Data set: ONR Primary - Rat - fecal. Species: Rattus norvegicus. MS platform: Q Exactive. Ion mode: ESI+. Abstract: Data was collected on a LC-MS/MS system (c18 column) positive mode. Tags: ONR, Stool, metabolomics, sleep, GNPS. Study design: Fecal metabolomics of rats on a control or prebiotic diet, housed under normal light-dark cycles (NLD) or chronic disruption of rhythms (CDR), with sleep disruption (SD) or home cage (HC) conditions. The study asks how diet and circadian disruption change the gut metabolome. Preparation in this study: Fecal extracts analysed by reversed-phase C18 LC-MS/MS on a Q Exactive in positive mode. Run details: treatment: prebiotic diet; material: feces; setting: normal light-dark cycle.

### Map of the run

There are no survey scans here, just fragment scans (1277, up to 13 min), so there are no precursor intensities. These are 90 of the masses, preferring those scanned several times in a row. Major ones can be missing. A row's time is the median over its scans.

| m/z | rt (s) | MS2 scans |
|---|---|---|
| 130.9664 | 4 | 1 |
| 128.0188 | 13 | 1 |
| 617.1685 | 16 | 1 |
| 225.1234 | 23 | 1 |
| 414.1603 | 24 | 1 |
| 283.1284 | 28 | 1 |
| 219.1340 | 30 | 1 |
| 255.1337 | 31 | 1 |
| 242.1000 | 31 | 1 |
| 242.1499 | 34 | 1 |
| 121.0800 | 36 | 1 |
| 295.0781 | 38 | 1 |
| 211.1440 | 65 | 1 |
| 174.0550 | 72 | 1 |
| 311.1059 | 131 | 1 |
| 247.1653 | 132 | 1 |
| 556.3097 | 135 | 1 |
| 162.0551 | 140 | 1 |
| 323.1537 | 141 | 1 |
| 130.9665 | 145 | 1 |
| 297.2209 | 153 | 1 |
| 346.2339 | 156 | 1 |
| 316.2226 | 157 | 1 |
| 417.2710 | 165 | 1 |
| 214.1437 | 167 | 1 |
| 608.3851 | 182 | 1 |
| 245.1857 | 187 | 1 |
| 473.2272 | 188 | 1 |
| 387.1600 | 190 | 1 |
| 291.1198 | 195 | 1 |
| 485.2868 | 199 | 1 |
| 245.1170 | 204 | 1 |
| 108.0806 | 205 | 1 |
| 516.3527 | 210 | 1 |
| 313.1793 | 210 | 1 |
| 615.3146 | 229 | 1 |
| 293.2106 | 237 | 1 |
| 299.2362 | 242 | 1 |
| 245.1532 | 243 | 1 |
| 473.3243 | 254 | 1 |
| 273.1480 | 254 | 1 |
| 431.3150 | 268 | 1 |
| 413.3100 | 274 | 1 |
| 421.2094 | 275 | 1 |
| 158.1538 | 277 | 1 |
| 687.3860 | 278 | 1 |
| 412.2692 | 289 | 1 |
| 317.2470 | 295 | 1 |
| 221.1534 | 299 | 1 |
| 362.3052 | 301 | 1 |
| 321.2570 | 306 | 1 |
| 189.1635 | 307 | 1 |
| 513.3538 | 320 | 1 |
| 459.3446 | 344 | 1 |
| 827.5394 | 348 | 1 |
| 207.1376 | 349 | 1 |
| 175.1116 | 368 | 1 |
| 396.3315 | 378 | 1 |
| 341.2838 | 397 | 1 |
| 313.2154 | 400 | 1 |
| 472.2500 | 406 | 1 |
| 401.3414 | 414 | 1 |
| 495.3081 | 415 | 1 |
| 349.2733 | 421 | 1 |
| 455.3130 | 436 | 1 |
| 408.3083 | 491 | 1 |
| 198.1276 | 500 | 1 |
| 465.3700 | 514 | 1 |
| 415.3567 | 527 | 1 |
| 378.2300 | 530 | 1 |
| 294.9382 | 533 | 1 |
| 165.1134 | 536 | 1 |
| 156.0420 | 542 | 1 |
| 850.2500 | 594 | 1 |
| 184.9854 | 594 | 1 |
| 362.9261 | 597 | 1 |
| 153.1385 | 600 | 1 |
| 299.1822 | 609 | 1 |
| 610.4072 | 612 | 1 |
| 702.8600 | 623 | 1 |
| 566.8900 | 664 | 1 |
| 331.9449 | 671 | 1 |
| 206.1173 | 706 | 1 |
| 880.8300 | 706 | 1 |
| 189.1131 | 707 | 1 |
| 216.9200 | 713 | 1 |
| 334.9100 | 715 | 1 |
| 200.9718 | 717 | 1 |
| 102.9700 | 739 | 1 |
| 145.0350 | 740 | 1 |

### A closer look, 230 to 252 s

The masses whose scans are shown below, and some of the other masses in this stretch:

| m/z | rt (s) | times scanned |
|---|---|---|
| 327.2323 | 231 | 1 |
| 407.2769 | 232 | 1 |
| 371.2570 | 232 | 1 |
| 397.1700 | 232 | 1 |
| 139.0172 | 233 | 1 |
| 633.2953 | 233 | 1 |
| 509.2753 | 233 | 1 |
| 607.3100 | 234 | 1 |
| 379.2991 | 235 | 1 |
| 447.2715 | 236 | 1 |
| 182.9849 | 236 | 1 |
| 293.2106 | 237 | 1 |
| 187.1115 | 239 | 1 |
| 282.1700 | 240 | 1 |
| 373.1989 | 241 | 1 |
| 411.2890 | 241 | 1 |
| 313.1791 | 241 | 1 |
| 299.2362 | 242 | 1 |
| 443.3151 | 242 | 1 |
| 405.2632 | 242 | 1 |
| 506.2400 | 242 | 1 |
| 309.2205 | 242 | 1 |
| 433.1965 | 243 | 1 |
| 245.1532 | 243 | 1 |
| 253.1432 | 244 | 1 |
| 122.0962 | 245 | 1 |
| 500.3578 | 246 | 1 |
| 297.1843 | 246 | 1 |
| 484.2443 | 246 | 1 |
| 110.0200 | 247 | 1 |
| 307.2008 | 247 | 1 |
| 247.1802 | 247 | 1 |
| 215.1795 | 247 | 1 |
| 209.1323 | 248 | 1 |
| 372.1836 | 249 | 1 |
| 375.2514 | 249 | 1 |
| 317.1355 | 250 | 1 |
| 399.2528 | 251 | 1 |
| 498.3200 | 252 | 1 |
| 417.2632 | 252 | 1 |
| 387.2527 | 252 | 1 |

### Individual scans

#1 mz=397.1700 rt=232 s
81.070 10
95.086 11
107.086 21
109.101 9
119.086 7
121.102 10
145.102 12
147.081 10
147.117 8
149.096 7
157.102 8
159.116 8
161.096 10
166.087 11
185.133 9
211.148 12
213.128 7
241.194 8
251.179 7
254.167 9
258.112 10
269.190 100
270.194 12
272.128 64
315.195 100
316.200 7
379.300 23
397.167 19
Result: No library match. No confident formula. Small ions: 159.116 C12H15+, 157.102 C12H13+, 149.096 C10H13O+, 147.117 C11H15+, 145.102 C11H13+, 121.102 C9H13+, 119.086 C9H11+, 109.101 C8H13+, 107.086 C8H11+, 95.086 C7H11+, 81.070 C6H9+.

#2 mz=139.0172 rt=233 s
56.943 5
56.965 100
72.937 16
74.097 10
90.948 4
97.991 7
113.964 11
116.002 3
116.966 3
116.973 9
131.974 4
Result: Reads as inorganic or metal-containing ion. (p = 0.80)

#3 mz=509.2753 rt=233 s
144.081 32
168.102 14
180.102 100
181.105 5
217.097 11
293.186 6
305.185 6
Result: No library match. Candidate ion formulas, none certain: C28H37N4O5+, score 0.20. Small ions: 144.081 C10H10N+.

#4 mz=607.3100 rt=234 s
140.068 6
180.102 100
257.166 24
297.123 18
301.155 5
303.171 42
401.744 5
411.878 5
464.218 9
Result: Tentative composition C33H43N4O7+. (p = 0.72).
Peak assignments: m/z 464.218 C26H30N3O5+; m/z 303.171 C17H23N2O3+; m/z 301.155 C17H21N2O3+; m/z 297.123 C17H17N2O3+; m/z 257.166 C16H21N2O+; m/z 180.102 C10H14NO2+

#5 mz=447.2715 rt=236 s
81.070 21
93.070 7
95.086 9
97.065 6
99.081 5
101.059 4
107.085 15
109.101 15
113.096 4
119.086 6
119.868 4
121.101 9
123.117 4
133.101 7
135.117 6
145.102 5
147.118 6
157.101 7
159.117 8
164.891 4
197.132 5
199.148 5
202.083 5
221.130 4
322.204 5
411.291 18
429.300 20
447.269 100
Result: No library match. No confident formula. Small ions: 159.117 C12H15+, 157.101 C12H13+, 145.102 C11H13+, 135.117 C10H15+, 133.101 C10H13+, 123.117 C9H15+, 121.101 C9H13+, 119.086 C9H11+, 113.096 C7H13O+, 109.101 C8H13+, 107.085 C8H11+, 99.081 C6H11O+, 97.065 C6H9O+, 95.086 C7H11+, 93.070 C7H9+, 81.070 C6H9+.

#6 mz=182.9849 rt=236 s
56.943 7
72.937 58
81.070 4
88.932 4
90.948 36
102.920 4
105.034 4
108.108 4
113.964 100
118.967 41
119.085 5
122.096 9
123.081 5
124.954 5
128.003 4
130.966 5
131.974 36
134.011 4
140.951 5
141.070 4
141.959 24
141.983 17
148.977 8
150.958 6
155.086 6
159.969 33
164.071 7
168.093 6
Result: Reads as inorganic or metal-containing ion. (p = 0.80)

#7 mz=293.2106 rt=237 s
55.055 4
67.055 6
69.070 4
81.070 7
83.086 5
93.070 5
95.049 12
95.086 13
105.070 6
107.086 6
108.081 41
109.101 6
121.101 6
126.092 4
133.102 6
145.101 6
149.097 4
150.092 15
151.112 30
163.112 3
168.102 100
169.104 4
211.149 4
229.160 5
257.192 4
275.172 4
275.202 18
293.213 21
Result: Ion formula C18H29O3+; adduct and structure open. Much of the strong signal is not assigned to this ion.

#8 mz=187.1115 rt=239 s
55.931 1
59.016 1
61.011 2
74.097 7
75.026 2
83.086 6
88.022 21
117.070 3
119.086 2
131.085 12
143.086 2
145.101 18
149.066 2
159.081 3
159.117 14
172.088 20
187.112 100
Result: Tentative composition C13H15O+. (p = 0.78).
Peak assignments: m/z 187.112 precursor; m/z 172.088 C12H12O+•; m/z 159.117 C12H15+ loss of CO; m/z 159.081 C11H11O+ loss of C2H4; m/z 145.101 C11H13+ loss of C2H2O; m/z 143.086 C11H11+ loss of C2H4O; m/z 131.085 C10H11+ loss of C3H4O; m/z 119.086 C9H11+ loss of C4H4O; m/z 117.070 C9H9+ loss of C4H6O; m/z 83.086 C6H11+

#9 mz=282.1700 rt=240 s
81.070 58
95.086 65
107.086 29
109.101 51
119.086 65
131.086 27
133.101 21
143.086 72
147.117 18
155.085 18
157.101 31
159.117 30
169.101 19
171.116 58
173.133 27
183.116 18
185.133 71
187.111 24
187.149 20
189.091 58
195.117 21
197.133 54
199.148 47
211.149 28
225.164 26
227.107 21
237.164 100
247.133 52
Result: C15H24NO4+; most likely C15H20O4 as [M+NH4]+. No structure assigned. (p = 0.97).
Peak assignments: m/z 247.133 C15H19O3+ loss of H2O + NH3; m/z 189.091 C12H13O2+; m/z 187.149 C14H19+ loss of CH5NO4; m/z 187.111 C13H15O+; m/z 185.133 C14H17+; m/z 173.133 C13H17+; m/z 171.116 C13H15+; m/z 169.101 C13H13+; m/z 159.117 C12H15+; m/z 157.101 C12H13+; m/z 155.085 C12H11+; m/z 147.117 C11H15+; m/z 143.086 C11H11+; m/z 133.101 C10H13+; m/z 131.086 C10H11+; m/z 119.086 C9H11+; m/z 109.101 C8H13+; m/z 107.086 C8H11+; m/z 95.086 C7H11+; m/z 81.070 C6H9+

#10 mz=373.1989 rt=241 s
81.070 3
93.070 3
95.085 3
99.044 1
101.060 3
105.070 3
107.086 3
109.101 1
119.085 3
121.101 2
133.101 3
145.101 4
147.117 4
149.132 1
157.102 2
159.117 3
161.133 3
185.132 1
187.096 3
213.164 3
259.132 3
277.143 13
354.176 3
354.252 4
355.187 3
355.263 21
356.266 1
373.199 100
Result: C20H30NaO5+; most likely C20H30O5 as [M+Na]+. No structure assigned. (p = 0.78).
Peak assignments: m/z 373.199 precursor; m/z 355.187 C20H28NaO4+ loss of H2O; m/z 277.143 C16H21O4+ loss of C4H9NaO; m/z 213.164 C16H21+; m/z 187.096 C9H15O4+; m/z 185.132 C14H17+; m/z 161.133 C12H17+; m/z 159.117 C12H15+; m/z 157.102 C12H13+; m/z 149.132 C11H17+; m/z 147.117 C11H15+; m/z 145.101 C11H13+; m/z 133.101 C10H13+; m/z 121.101 C9H13+; m/z 119.085 C9H11+; m/z 109.101 C8H13+; m/z 107.086 C8H11+; m/z 105.070 C8H9+; m/z 101.060 C5H9O2+; m/z 99.044 C5H7O2+; m/z 95.085 C7H11+; m/z 93.070 C7H9+; m/z 81.070 C6H9+

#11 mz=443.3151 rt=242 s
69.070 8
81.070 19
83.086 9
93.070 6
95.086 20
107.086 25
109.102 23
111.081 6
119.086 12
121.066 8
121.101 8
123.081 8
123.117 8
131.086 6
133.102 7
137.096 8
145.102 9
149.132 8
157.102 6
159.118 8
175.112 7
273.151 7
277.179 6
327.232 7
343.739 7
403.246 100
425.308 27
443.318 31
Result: Tentative composition C28H43O4+.

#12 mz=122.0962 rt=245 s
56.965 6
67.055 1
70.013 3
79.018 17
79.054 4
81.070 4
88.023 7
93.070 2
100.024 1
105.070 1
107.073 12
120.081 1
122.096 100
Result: C8H12N+; most likely C8H11N as [M+H]+. No structure assigned.

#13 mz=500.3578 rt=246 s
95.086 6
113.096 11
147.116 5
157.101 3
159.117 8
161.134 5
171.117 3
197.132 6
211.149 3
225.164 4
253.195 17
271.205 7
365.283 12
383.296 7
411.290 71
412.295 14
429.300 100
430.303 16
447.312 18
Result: Tentatively CC(CCC(=O)C(O)C(O)CO)C1CCC2C3C(O)CC4CC(O)CCC4(C)C3CC(O)C12C or a related isomer (C27H46O7, [M+NH4]+). (p = 0.51).
Peak assignments: m/z 447.312 C27H43O5+ loss of 2 H2O + NH3; m/z 429.300 C27H41O4+; m/z 411.290 C27H39O3+; m/z 383.296 C26H39O2+; m/z 365.283 C26H37O+; m/z 271.205 C19H27O+; m/z 253.195 C19H25+; m/z 197.132 C15H17+; m/z 159.117 C12H15+; m/z 147.116 C11H15+; m/z 113.096 C7H13O+; m/z 95.086 C7H11+

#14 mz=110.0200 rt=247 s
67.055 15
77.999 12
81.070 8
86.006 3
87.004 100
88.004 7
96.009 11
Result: Reads as inorganic or metal-containing ion. A better scan would help confirm this. (p = 0.90)

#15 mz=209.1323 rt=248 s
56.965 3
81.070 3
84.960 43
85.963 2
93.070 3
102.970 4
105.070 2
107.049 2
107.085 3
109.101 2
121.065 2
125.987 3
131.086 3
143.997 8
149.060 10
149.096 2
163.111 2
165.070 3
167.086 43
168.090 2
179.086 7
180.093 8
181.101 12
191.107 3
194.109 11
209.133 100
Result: Tentative composition C16H17+. (p = 0.70).
Peak assignments: m/z 209.133 precursor; m/z 194.109 C15H14+•; m/z 181.101 C14H13+ loss of C2H4; m/z 180.093 C14H12+•; m/z 179.086 C14H11+ loss of C2H6; m/z 167.086 C13H11+ loss of C3H6; m/z 165.070 C13H9+ loss of C3H8; m/z 131.086 C10H11+ loss of C6H6; m/z 109.101 C8H13+; m/z 107.085 C8H11+; m/z 105.070 C8H9+; m/z 93.070 C7H9+; m/z 81.070 C6H9+

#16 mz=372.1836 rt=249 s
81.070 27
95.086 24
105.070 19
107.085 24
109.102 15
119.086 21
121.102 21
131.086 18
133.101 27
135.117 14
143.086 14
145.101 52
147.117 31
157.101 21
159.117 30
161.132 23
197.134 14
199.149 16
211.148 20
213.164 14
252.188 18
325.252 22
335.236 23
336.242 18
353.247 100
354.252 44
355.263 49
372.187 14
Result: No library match. No confident formula. Small ions: 161.132 C12H17+, 159.117 C12H15+, 157.101 C12H13+, 147.117 C11H15+, 145.101 C11H13+, 143.086 C11H11+, 135.117 C10H15+, 133.101 C10H13+, 131.086 C10H11+, 121.102 C9H13+, 119.086 C9H11+, 109.102 C8H13+, 107.085 C8H11+, 105.070 C8H9+, 95.086 C7H11+, 81.070 C6H9+.

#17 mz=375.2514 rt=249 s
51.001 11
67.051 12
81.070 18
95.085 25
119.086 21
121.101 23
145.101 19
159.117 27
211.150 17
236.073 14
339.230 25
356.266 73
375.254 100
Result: Tentative composition C21H36NaO4+. A better scan would help confirm this. (p = 0.75).
Candidates for C21H36O4 [M+Na]+, with the chance of each: 9,11-methane-epoxy Prostaglandin F1alpha, CCCCCC(O)C=CC1C2CC(CO2)C1CCCCCCC(=O)O, p=12%; none of these, p=88%
Peak assignments: m/z 375.254 precursor; m/z 159.117 C12H15+; m/z 145.101 C11H13+; m/z 121.101 C9H13+; m/z 119.086 C9H11+; m/z 95.085 C7H11+; m/z 81.070 C6H9+

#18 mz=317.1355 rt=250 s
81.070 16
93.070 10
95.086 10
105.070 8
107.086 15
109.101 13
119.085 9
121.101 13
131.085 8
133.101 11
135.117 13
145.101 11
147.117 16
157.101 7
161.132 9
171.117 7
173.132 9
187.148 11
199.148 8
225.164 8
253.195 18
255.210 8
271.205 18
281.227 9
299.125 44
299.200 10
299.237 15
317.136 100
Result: C16H22NaO5+; most likely C16H22O5 as [M+Na]+. No structure assigned. (p = 0.73).
Peak assignments: m/z 317.136 precursor; m/z 299.125 C16H20NaO4+ loss of H2O; m/z 199.148 C15H19+; m/z 187.148 C14H19+; m/z 173.132 C13H17+; m/z 171.117 C13H15+; m/z 161.132 C12H17+; m/z 157.101 C12H13+; m/z 147.117 C11H15+; m/z 145.101 C11H13+; m/z 135.117 C10H15+; m/z 133.101 C10H13+; m/z 131.085 C10H11+; m/z 121.101 C9H13+; m/z 119.085 C9H11+; m/z 109.101 C8H13+; m/z 107.086 C8H11+; m/z 105.070 C8H9+; m/z 95.086 C7H11+; m/z 93.070 C7H9+; m/z 81.070 C6H9+

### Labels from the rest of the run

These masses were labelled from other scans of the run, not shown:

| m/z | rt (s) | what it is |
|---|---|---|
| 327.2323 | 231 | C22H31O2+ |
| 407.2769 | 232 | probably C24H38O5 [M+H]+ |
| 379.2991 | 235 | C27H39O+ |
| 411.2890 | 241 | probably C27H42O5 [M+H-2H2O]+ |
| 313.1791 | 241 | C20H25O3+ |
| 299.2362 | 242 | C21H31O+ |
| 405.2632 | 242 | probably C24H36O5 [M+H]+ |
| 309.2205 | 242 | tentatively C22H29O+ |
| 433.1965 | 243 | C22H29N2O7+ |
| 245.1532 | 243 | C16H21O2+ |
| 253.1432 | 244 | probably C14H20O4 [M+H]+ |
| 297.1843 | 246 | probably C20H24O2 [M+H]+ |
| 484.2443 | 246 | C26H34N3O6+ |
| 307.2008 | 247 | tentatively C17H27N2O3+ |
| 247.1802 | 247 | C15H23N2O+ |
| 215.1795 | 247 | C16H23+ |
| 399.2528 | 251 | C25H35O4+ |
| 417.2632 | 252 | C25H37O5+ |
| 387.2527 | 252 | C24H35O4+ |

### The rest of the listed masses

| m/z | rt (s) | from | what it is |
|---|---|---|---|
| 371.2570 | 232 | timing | probably [M+H-2H2O]+ of the molecule that gives 407.2769 (C24H38O5) |
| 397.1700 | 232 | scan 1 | unlabelled |
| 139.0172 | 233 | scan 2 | probably an inorganic or metal-containing ion |
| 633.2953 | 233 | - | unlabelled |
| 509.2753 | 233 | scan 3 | unlabelled |
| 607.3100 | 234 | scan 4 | tentatively C33H43N4O7+ |
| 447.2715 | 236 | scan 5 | unlabelled |
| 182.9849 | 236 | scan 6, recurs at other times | probably an inorganic or metal-containing ion (perhaps background, or a peak's tail) |
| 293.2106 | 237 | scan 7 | probably C18H29O3+ (the spectrum may be mixed) |
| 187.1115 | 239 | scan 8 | tentatively C13H15O+ |
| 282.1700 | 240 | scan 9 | probably C15H20O4 [M+NH4]+ |
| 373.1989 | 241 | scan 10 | probably C20H30O5 [M+Na]+ |
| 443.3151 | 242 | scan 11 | tentatively C28H43O4+ |
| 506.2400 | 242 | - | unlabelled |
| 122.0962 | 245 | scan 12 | probably C8H11N [M+H]+ |
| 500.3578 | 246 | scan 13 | tentatively CC(CCC(=O)C(O)C(O)CO)C1CCC2C3C(O)CC4CC(O)CCC4(C)C3CC(O)C12C or an isomer, C27H46O7 [M+NH4]+ |
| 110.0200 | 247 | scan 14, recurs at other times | probably an inorganic or metal-containing ion (perhaps background, or a peak's tail) |
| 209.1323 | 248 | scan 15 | tentatively C16H17+ |
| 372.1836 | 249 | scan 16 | unlabelled |
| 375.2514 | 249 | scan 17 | tentatively C21H36NaO4+ |
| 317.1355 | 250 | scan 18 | probably C16H22O5 [M+Na]+ |
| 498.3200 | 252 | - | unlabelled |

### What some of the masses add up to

- At 232 s, 2 masses probably come from one molecule, C24H38O5: 407.2769 [M+H]+ and 371.2570 [M+H-2H2O]+.